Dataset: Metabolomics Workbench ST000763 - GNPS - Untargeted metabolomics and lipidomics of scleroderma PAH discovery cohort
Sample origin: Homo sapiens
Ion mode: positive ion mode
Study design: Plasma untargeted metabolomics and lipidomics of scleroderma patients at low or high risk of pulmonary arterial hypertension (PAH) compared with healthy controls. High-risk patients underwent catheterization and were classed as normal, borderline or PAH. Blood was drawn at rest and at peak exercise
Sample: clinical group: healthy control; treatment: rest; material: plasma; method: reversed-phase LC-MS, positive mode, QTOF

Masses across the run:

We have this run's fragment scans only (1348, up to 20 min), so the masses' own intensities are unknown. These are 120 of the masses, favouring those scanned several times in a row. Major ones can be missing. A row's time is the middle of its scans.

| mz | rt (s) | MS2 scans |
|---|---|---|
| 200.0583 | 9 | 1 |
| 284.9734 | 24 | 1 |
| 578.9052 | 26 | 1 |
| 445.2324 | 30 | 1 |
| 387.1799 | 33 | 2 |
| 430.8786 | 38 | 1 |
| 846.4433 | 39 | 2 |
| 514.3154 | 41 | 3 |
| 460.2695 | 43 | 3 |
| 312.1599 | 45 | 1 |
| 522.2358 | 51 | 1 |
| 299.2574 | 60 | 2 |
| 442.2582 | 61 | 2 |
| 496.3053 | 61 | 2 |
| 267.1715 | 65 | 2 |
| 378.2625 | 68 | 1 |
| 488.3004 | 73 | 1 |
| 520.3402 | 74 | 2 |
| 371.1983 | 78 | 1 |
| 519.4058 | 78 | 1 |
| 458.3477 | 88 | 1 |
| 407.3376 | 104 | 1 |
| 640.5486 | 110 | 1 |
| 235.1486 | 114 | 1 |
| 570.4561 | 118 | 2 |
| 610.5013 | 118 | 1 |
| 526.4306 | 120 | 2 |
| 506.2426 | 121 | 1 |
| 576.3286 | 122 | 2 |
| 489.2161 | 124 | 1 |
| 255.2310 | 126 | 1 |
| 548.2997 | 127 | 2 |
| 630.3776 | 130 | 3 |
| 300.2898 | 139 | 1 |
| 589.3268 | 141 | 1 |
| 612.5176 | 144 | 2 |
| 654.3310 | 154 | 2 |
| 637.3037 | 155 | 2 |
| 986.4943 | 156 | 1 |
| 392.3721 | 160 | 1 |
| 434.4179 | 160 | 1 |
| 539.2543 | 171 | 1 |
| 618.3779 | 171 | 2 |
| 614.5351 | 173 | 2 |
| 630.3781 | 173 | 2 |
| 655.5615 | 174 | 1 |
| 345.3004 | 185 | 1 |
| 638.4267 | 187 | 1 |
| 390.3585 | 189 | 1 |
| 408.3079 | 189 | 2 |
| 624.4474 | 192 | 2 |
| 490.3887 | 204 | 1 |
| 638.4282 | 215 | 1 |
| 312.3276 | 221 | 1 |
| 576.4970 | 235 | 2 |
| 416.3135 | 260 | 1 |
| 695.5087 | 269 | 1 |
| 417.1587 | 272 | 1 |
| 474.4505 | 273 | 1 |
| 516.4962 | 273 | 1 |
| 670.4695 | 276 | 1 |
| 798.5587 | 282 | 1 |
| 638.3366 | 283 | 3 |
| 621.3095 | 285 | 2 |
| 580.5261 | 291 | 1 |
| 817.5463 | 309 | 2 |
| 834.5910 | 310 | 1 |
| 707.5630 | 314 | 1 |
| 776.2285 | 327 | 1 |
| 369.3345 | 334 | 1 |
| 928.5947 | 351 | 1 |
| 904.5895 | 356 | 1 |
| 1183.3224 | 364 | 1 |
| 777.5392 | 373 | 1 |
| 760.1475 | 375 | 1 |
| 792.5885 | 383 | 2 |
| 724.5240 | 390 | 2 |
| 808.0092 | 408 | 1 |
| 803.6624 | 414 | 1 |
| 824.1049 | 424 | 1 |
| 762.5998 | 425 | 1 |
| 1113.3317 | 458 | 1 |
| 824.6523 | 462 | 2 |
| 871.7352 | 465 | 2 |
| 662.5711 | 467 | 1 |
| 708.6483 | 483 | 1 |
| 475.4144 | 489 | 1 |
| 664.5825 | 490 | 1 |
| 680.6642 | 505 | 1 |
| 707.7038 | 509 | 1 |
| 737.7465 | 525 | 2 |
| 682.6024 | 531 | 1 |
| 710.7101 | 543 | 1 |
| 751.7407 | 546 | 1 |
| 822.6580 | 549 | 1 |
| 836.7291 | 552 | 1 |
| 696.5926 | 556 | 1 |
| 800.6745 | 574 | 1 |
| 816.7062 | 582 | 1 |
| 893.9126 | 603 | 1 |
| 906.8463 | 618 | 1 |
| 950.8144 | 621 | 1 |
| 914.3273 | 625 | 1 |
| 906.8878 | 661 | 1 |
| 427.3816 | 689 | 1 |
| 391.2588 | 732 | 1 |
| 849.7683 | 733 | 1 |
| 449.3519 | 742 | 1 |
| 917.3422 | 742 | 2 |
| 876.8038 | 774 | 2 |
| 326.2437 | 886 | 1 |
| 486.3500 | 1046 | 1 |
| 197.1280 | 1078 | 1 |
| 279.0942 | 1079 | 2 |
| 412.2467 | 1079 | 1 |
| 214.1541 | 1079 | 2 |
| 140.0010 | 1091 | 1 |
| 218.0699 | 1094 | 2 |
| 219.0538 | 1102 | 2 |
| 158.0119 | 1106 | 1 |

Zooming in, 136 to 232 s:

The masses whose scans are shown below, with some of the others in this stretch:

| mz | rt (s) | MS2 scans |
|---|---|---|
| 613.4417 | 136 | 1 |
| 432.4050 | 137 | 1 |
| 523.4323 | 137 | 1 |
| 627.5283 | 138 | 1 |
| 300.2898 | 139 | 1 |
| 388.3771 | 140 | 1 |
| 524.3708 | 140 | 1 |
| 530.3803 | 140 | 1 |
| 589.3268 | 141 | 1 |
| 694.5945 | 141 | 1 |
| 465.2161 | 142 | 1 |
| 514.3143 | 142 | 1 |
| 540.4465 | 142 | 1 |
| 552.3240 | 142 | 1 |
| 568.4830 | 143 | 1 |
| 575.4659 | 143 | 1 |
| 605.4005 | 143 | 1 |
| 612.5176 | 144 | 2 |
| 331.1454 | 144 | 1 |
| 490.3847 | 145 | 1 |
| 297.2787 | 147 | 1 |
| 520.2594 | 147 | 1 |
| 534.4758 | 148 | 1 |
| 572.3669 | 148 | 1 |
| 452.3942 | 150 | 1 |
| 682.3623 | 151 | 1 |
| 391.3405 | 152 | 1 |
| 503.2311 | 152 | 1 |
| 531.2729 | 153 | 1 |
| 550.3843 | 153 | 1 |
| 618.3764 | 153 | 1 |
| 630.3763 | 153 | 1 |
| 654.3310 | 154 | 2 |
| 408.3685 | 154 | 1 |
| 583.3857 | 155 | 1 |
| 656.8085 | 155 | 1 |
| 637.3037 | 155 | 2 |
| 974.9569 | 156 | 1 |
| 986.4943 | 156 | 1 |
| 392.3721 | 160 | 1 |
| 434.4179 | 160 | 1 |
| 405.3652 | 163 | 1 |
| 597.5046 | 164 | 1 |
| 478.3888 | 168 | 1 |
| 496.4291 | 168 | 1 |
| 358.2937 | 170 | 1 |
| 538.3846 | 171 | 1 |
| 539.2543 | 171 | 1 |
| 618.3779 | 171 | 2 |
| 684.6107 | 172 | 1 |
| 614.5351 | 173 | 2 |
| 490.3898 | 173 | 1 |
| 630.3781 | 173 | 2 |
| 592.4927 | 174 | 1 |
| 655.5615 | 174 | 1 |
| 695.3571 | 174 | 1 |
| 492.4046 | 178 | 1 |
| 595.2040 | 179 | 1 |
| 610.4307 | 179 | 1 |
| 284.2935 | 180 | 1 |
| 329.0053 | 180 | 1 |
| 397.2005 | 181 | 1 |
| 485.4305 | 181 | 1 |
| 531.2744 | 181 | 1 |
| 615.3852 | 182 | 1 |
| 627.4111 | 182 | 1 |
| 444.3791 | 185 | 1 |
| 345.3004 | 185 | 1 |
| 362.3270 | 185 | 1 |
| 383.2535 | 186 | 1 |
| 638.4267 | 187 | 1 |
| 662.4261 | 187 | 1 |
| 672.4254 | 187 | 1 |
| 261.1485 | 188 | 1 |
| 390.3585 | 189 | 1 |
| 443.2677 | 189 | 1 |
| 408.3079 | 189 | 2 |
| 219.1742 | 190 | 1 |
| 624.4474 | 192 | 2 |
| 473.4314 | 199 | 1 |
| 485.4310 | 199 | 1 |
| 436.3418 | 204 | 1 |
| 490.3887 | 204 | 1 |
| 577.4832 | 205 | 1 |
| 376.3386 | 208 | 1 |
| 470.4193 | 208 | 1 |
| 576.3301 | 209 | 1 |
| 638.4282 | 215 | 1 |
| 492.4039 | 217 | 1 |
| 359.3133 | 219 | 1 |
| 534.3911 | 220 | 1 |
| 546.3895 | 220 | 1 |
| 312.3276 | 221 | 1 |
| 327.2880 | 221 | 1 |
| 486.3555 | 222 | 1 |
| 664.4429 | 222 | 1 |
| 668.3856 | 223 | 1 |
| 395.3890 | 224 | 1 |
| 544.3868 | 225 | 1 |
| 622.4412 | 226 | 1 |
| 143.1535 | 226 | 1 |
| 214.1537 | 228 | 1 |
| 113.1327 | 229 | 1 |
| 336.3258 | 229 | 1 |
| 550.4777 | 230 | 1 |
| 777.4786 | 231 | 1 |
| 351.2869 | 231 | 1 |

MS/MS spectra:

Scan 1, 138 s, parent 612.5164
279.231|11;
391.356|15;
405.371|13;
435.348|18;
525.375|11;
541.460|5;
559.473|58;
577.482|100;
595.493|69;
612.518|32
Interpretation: Ion C36H70NO6+, likely [M+NH4]+ of C36H66O6; structure open.
Peak assignments: 279.231 C18H31O2+; 391.356 C26H47O2+; 405.371 C27H49O2+; 541.460 C36H61O3+; 559.473 C36H63O4+ (2 H2O + NH3 lost); 577.482 C36H65O5+ (H2O + NH3 lost); 595.493 C36H67O6+ (NH3 lost); 612.518 C36H70NO6+ (precursor)

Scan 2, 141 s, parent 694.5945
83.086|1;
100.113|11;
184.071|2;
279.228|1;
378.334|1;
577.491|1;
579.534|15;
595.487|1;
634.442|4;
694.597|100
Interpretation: Low-mass fragments fit 100.113 C6H14N+, 83.086 C6H11+.

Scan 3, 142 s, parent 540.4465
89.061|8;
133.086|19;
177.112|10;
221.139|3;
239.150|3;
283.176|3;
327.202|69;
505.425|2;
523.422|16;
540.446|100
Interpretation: Ion C28H62NO8+, likely [M+NH4]+ of C28H58O8; structure open.
Candidates for C28H58O8 [M+NH4]+, with the chance of each: 26% CCCCCCCCCCCCCCOCCOCCOCCOCCOCCOCCOCCO; 6% CCCCCCCCCCCCC(C)OCCOCCOCCOCCOCCOCCOCCO (in silico); 68% other
Peak assignments: 239.150 C10H23O6+; 283.176 C12H27O7+; 327.202 C14H31O8+; 523.422 C28H59O8+ (NH3 lost); 540.446 C28H62NO8+ (precursor)

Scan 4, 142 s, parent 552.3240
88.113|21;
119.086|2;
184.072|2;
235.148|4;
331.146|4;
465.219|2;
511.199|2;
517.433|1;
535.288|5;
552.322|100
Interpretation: Low-mass fragments fit 119.086 C9H11+, 88.113 C5H14N+.

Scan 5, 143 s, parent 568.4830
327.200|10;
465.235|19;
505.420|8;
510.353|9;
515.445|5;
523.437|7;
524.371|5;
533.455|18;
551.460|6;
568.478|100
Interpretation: Precursor loses NH3 to 551.460.

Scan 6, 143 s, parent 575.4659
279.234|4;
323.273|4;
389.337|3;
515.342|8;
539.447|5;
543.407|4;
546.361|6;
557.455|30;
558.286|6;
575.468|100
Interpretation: Best ion formula, uncertain: C36H63O5+.
Peak assignments: 279.234 C18H31O2+; 539.447 C36H59O3+ (2 H2O lost); 557.455 C36H61O4+ (H2O lost); 575.468 C36H63O5+ (precursor)

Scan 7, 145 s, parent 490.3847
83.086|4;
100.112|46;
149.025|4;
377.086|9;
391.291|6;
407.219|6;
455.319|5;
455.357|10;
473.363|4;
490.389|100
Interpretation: Low-mass fragments fit 100.112 C6H14N+, 83.086 C6H11+.

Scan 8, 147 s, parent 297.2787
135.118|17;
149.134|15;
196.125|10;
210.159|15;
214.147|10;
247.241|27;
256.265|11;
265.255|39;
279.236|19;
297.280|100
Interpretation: No annotation.

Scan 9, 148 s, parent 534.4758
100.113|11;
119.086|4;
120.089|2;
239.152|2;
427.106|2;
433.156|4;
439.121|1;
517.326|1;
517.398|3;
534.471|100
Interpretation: Low-mass fragments fit 119.086 C9H11+, 100.113 C6H14N+.

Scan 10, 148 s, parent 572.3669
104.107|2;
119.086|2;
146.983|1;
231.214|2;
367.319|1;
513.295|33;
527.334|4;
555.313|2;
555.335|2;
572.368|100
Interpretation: Ion C28H56NNaO7P+, likely [M+Na]+ of C28H56NO7P; structure open. Likely class: Glycerophospholipids.
Peak assignments: 104.107 C5H14NO+; 119.086 C9H11+; 146.983 C4H4O4P+; 367.319 C21H44NaO3+; 513.295 C25H47NaO7P+ (C3H9N lost); 572.368 C28H56NNaO7P+ (precursor)

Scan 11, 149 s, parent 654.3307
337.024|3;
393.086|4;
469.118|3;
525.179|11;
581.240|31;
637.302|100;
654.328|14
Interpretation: [M+NH4]+ of C33H50O8P2; best candidate, uncertain: CC(C)(C)c1ccc(OP2(=O)OCC3(CO2)COP(=O)(Oc2ccc(C(C)(C)C)cc2C(C)(C)C)OC3)c(C(C)(C)C)c1.
Candidates for C33H50O8P2 [M+NH4]+, with the chance of each: 63% CC(C)(C)c1ccc(OP2(=O)OCC3(CO2)COP(=O)(Oc2ccc(C(C)(C)C)cc2C(C)(C)C)OC3)c(C(C)(C)C)c1; 37% other
Peak assignments: 525.179 C25H35O8P2+; 581.240 C29H43O8P2+ (C4H11N lost); 637.302 C33H51O8P2+ (NH3 lost); 654.328 C33H54NO8P2+ (precursor)

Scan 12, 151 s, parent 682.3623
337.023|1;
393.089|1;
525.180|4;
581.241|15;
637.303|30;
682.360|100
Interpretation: Ranked ion formulas (unconfirmed): C35H56NO10S+, score 0.10.

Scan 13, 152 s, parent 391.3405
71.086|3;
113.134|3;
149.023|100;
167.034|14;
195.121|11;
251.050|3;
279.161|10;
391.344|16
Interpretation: Composition C22H47O5+; not identified further. This scan alone may not settle the call.

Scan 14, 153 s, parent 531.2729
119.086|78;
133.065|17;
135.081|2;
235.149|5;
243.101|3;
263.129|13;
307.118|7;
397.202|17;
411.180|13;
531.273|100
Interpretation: Best ion formula, uncertain: C33H39O6+. Another ion of the same compound would help confirm this.
Peak assignments: 119.086 C9H11+; 133.065 C9H9O+; 235.149 C18H19+; 263.129 C15H19O4+; 307.118 C16H19O6+; 397.202 C24H29O5+; 411.180 C24H27O6+; 531.273 C33H39O6+ (precursor)

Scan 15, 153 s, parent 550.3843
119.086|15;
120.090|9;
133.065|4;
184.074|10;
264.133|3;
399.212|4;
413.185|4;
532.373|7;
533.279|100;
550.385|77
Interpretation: Comes out with scan 10, and the two masses fit one molecule, C28H56NO7P, as [M+Na]+ there and [M+H]+ here. So this ion is probably C28H57NO7P+.

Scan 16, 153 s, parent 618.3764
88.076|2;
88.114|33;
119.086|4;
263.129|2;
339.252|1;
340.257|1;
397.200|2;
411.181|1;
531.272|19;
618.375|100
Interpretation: Best ion formula, uncertain: C29H58NNaO9P+. Another ion of the same compound would help confirm this.

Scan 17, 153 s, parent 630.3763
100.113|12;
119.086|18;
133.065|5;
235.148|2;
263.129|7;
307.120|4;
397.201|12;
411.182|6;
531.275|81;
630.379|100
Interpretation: Low-mass fragments fit 119.086 C9H11+, 100.113 C6H14N+. Ranked ion formulas (unconfirmed): C32H57NO9P+, score 0.26; C39H52NO6+, score 0.12.

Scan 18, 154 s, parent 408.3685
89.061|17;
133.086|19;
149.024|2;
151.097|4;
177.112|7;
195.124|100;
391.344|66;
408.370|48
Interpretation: [M+NH4]+ of C22H46O5; a weak lead is 2-[2-[2-(2-tetradecoxyethoxy)ethoxy]ethoxy]ethanol, CCCCCCCCCCCCCCOCCOCCOCCOCCO or something close to it. Likely class: Organooxygen compounds.
Peak assignments: 151.097 C6H15O4+; 195.124 C8H19O5+; 391.344 C22H47O5+ (NH3 lost); 408.370 C22H50NO5+ (precursor)

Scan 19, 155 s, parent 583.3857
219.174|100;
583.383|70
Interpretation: Best ion formula, uncertain: C33H51N4O5+.
Candidates for C33H47N3O5 [M+NH4]+, with the chance of each: 46% CC(C)(C)c1cc(Cn2c(=O)[nH]c(=O)n(Cc3cc(C(C)(C)C)c(O)c(C(C)(C)C)c3)c2=O)cc(C(C)(C)C)c1O; 54% other
Peak assignments: 219.174 C15H23O+; 583.383 C33H51N4O5+ (precursor)

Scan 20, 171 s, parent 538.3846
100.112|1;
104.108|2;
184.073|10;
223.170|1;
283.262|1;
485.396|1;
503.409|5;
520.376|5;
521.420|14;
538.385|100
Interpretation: LPC 19:0, C27H56NO7P, [M+H]+; lysophosphatidylcholine by its class-specific fragments.
Peak assignments: 100.112 C6H14N+; 104.108 C5H14NO+; 184.073 C5H15NO4P+; 223.170 C14H23O2+; 283.262 C18H35O2+; 520.376 C27H55NO6P+ (H2O lost); 538.385 C27H57NO7P+ (precursor)

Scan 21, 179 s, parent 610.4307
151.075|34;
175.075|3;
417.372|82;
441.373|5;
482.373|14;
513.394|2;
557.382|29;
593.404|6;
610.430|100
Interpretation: Ion C34H60NO8+, likely [M+NH4]+ of C34H56O8; structure open. Likely class: Prenol lipids.
Candidates for C34H56O8 [M+NH4]+, with the chance of each: 19% Cc1c(OC2OC(C(=O)O)C(O)C(O)C2O)cc2c(c1C)OC(C)(CCCC(C)CCCC(C)CCCC(C)C)CC2 (in silico); 81% other
Peak assignments: 151.075 C9H11O2+; 417.372 C28H49O2+; 441.373 C30H49O2+; 482.373 C32H50O3+•; 557.382 C34H53O6+ (2 H2O + NH3 lost); 593.404 C34H57O8+ (NH3 lost); 610.430 C34H60NO8+ (precursor)

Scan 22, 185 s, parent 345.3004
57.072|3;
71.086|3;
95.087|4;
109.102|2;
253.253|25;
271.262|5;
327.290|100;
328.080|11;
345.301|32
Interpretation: Composition C20H41O4+; not identified further.
Peak assignments: 253.253 C17H33O+ (C3H8O3 lost); 271.262 C17H35O2+ (C3H6O2 lost); 327.290 C20H39O3+ (H2O lost); 345.301 C20H41O4+ (precursor)

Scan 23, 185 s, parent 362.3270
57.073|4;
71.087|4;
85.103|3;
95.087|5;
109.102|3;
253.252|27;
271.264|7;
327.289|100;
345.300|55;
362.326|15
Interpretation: Probably MG 17:0, C20H40O4, as [M+NH4]+.
Peak assignments: 95.087 C7H11+; 253.252 C17H33O+; 271.264 C17H35O2+ (C3H9NO2 lost); 327.289 C20H39O3+ (H2O + NH3 lost); 345.300 C20H41O4+ (NH3 lost); 362.326 C20H44NO4+ (precursor)

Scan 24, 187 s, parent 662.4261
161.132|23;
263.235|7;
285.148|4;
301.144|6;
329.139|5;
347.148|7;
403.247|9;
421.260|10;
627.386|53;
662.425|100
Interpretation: Best ion formula, uncertain: C37H60NO9+.
Peak assignments: 161.132 C12H17+; 285.148 C18H21O3+; 301.144 C18H21O4+; 329.139 C19H21O5+; 347.148 C19H23O6+; 403.247 C24H35O5+; 421.260 C24H37O6+; 627.386 C37H55O8+ (H2O + NH3 lost); 662.425 C37H60NO9+ (precursor)

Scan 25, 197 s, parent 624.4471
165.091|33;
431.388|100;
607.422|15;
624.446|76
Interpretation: Ion C35H62NO8+, likely [M+NH4]+ of C35H58O8; structure open. Likely class: Prenol lipids.
Candidates for C35H58O8 [M+NH4]+, with the chance of each: 23% Cc1c(C)c2c(c(C)c1OC1OC(C(=O)O)C(O)C(O)C1O)CCC(C)(CCCC(C)CCCC(C)CCCC(C)C)O2 (in silico); 77% other
Peak assignments: 165.091 C10H13O2+; 431.388 C29H51O2+; 607.422 C35H59O8+ (NH3 lost); 624.446 C35H62NO8+ (precursor)

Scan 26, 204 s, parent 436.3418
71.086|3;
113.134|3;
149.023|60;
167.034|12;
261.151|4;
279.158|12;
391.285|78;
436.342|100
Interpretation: Ion C26H46NO4+, likely [M+NH4]+ of C26H42O4; structure open. Likely class: Benzene and substituted derivatives.
Peak assignments: 149.023 C8H5O3+; 167.034 C8H7O4+; 279.158 C16H23O4+; 391.285 C24H39O4+ (C2H7N lost); 436.342 C26H46NO4+ (precursor)

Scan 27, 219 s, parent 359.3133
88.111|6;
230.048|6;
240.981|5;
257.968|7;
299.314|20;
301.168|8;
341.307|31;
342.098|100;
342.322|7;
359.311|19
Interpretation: Composition C21H43O4+; not identified further. This scan alone may not settle the call.

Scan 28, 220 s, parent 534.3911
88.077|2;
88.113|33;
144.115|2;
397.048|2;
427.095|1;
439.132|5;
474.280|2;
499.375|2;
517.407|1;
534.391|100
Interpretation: Low-mass fragments fit 88.113 C5H14N+, 88.077 C4H10NO+.

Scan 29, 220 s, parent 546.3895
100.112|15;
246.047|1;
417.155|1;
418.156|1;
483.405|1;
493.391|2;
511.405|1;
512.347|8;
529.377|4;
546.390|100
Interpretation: Low-mass fragments fit 100.112 C6H14N+. Ranked ion formulas (unconfirmed): C27H58NNaO6P+, score 0.67. The first would be C27H58NO6P as [M+Na]+.

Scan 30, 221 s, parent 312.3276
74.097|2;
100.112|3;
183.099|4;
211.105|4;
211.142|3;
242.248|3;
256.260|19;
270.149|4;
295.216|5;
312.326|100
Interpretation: Composition C20H42NO+; not identified further. This scan alone may not settle the call.

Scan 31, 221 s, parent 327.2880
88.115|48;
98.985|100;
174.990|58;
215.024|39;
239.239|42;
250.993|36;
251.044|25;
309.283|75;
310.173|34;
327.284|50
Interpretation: No annotation.

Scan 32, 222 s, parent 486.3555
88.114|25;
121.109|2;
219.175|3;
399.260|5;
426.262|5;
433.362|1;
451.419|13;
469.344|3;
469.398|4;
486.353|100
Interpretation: Best ion formula, uncertain: C28H49NNaO4+. Another ion of the same compound would help confirm this.

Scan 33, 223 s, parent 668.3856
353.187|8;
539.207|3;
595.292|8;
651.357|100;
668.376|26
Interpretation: Unassigned.

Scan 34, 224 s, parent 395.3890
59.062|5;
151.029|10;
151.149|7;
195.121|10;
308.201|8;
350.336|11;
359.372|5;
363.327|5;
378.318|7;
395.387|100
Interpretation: Best ion formula, uncertain: C26H51O2+. This scan alone may not settle the call.

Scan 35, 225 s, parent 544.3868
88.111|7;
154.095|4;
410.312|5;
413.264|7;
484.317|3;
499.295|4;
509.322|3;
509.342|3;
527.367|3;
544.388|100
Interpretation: Low-mass fragments fit 88.111 C5H14N+.

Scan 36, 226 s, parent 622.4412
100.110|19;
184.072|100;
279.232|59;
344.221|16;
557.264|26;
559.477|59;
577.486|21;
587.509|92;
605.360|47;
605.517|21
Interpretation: Level 3: PC 24:0 | C32H64NO8P | [M+H]+.
Peak assignments: 279.232 C18H31O2+; 344.221 C14H35NO6P+

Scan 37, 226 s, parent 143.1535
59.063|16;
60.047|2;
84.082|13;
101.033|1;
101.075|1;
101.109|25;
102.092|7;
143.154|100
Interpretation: Best ion formula, uncertain: C8H19N2+. This spectrum alone may not be enough to confirm it.

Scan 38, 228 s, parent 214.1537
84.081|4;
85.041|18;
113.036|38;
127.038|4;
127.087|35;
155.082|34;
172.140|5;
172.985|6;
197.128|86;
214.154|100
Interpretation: Best ion formula, uncertain: C10H20N3O2+.
Peak assignments: 84.081 C5H10N+; 85.041 C3H5N2O+; 113.036 C4H5N2O2+; 127.087 C6H11N2O+ (C4H9NO lost); 155.082 C7H11N2O2+ (C3H9N lost); 197.128 C10H17N2O2+ (NH3 lost); 214.154 C10H20N3O2+ (precursor)

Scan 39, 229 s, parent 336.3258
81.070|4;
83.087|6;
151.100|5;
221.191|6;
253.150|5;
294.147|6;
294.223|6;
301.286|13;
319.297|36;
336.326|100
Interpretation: Composition C22H42NO+; not identified further. This scan alone may not settle the call.

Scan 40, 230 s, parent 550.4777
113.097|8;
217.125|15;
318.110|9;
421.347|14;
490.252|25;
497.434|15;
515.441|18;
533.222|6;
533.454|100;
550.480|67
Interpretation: Precursor loses NH3 to 533.454, H2O + NH3 to 515.441. Low-mass fragments fit 113.097 C7H13O+.

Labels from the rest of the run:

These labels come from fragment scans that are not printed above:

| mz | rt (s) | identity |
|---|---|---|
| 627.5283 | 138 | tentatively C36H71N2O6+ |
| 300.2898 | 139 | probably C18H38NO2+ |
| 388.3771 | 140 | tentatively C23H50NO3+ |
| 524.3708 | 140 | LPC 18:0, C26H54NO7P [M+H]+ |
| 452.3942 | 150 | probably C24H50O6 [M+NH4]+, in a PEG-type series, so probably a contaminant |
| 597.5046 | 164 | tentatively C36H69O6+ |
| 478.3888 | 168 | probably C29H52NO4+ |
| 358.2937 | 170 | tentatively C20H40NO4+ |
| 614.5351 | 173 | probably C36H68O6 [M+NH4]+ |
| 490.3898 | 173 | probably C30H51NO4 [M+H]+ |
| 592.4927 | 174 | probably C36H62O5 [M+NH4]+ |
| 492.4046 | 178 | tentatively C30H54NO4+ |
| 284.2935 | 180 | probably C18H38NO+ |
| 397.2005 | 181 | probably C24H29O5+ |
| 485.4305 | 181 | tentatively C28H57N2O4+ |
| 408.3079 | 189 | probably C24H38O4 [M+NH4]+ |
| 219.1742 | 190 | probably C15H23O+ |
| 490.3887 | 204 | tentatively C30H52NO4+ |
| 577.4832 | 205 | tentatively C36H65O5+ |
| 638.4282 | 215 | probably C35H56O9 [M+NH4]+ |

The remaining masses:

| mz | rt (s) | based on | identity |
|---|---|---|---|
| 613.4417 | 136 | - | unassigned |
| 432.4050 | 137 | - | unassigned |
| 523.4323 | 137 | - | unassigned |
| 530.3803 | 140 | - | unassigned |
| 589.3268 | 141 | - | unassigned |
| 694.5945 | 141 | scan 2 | unassigned |
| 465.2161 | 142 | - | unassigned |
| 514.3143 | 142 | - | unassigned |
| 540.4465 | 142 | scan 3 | probably C28H58O8 [M+NH4]+, in a PEG-type series, so probably a contaminant |
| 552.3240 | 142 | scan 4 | unassigned |
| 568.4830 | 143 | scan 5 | unassigned |
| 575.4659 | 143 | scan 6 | tentatively C36H63O5+ |
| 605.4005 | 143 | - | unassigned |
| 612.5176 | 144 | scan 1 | probably C36H66O6 [M+NH4]+ |
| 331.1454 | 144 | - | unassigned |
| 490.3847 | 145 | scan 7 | unassigned |
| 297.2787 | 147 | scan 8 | unassigned |
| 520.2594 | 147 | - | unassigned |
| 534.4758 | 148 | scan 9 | unassigned |
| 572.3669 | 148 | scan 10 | probably C28H56NO7P [M+Na]+ |
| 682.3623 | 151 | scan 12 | unassigned |
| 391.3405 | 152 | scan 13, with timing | probably [M+H]+ of the molecule that gives 408.3685 (C22H46O5), usually a lab contaminant |
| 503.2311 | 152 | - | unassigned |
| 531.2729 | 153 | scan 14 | tentatively C33H39O6+ |
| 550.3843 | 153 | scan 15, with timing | probably [M+H]+ of the molecule that gives 572.3669 (C28H56NO7P) |
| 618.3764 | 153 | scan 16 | tentatively C29H58NNaO9P+ |
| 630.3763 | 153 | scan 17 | unassigned |
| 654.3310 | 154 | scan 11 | tentatively CC(C)(C)c1ccc(OP2(=O)OCC3(CO2)COP(=O)(Oc2ccc(C(C)(C)C)cc2C(C)(C)C)OC3)c(C(C)(C)C)c1, C33H50O8P2 [M+NH4]+, usually a lab contaminant |
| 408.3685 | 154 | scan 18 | tentatively 2-[2-[2-(2-tetradecoxyethoxy)ethoxy]ethoxy]ethanol or an isomer, C22H46O5 [M+NH4]+, usually a lab contaminant |
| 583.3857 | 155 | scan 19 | tentatively C33H51N4O5+ |
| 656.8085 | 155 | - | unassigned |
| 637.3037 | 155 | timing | probably [M+H]+ of the molecule that gives 654.3310 (C33H50O8P2), usually a lab contaminant |
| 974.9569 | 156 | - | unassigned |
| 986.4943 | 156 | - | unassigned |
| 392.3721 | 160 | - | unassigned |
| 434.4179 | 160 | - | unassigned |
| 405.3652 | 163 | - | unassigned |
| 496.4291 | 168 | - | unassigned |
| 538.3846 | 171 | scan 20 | LPC 19:0, C27H56NO7P [M+H]+ |
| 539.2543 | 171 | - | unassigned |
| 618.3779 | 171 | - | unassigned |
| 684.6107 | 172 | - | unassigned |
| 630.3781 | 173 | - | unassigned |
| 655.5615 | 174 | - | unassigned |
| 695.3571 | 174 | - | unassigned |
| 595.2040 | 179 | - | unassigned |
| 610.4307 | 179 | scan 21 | probably C34H56O8 [M+NH4]+ |
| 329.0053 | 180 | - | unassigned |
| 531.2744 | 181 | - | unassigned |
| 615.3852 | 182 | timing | probably [M+Na]+ of the molecule that gives 610.4307 (C34H56O8) |
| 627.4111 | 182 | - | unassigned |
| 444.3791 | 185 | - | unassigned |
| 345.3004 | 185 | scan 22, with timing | probably [M+H]+ of the molecule that gives 362.3270 (likely MG 17:0) |
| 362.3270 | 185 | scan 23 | likely MG 17:0, C20H40O4 [M+NH4]+ |
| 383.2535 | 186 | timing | probably [M+K]+ of the molecule that gives 362.3270 (likely MG 17:0) |
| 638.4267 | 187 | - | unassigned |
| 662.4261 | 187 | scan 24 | tentatively C37H60NO9+ |
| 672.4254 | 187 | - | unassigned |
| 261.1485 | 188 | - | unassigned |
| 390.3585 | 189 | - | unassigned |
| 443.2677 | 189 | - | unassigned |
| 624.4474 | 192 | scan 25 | probably C35H58O8 [M+NH4]+ |
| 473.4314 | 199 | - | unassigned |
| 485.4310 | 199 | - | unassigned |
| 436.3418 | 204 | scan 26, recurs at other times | probably C26H42O4 [M+NH4]+ (perhaps background, or a peak's tail) |
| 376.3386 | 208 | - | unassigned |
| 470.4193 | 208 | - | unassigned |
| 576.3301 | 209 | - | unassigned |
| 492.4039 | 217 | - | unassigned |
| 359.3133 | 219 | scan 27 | probably C21H43O4+ |
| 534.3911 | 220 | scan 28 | unassigned |
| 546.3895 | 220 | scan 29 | unassigned |
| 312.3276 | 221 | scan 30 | probably C20H42NO+ |
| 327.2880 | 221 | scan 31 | unassigned |
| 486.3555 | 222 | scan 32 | tentatively C28H49NNaO4+ |
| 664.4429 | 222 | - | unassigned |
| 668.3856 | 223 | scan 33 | unassigned |
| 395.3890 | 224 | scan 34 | tentatively C26H51O2+ |
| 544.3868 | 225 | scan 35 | unassigned |
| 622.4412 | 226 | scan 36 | PC 24:0, C32H64NO8P [M+H]+ |
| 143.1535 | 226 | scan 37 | tentatively C8H19N2+ |
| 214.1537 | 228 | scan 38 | tentatively C10H20N3O2+ |
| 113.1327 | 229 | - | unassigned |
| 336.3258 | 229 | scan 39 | probably C22H42NO+ |
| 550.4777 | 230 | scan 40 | unassigned |
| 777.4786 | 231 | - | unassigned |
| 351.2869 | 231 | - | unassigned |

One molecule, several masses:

- At 148 s, 2 masses probably come from one molecule, C28H56NO7P: 572.3669 [M+Na]+ and 550.3843 [M+H]+.
- At 154 s, 2 masses probably come from one molecule, tentatively CC(C)(C)c1ccc(OP2(=O)OCC3(CO2)COP(=O)(Oc2ccc(C(C)(C)C)cc2C(C)(C)C)OC3)c(C(C)(C)C)c1 (C33H50O8P2), usually a lab contaminant: 654.3310 [M+NH4]+ and 637.3037 [M+H]+.
- At 154 s, 2 masses probably come from one molecule, tentatively 2-[2-[2-(2-tetradecoxyethoxy)ethoxy]ethoxy]ethanol or an isomer (C22H46O5), usually a lab contaminant: 408.3685 [M+NH4]+ and 391.3405 [M+H]+.
- At 179 s, 2 masses probably come from one molecule, C34H56O8: 610.4307 [M+NH4]+ and 615.3852 [M+Na]+.
- At 185 s, 3 masses probably come from one molecule, likely MG 17:0 (C20H40O4): 362.3270 [M+NH4]+, 345.3004 [M+H]+ and 383.2535 [M+K]+.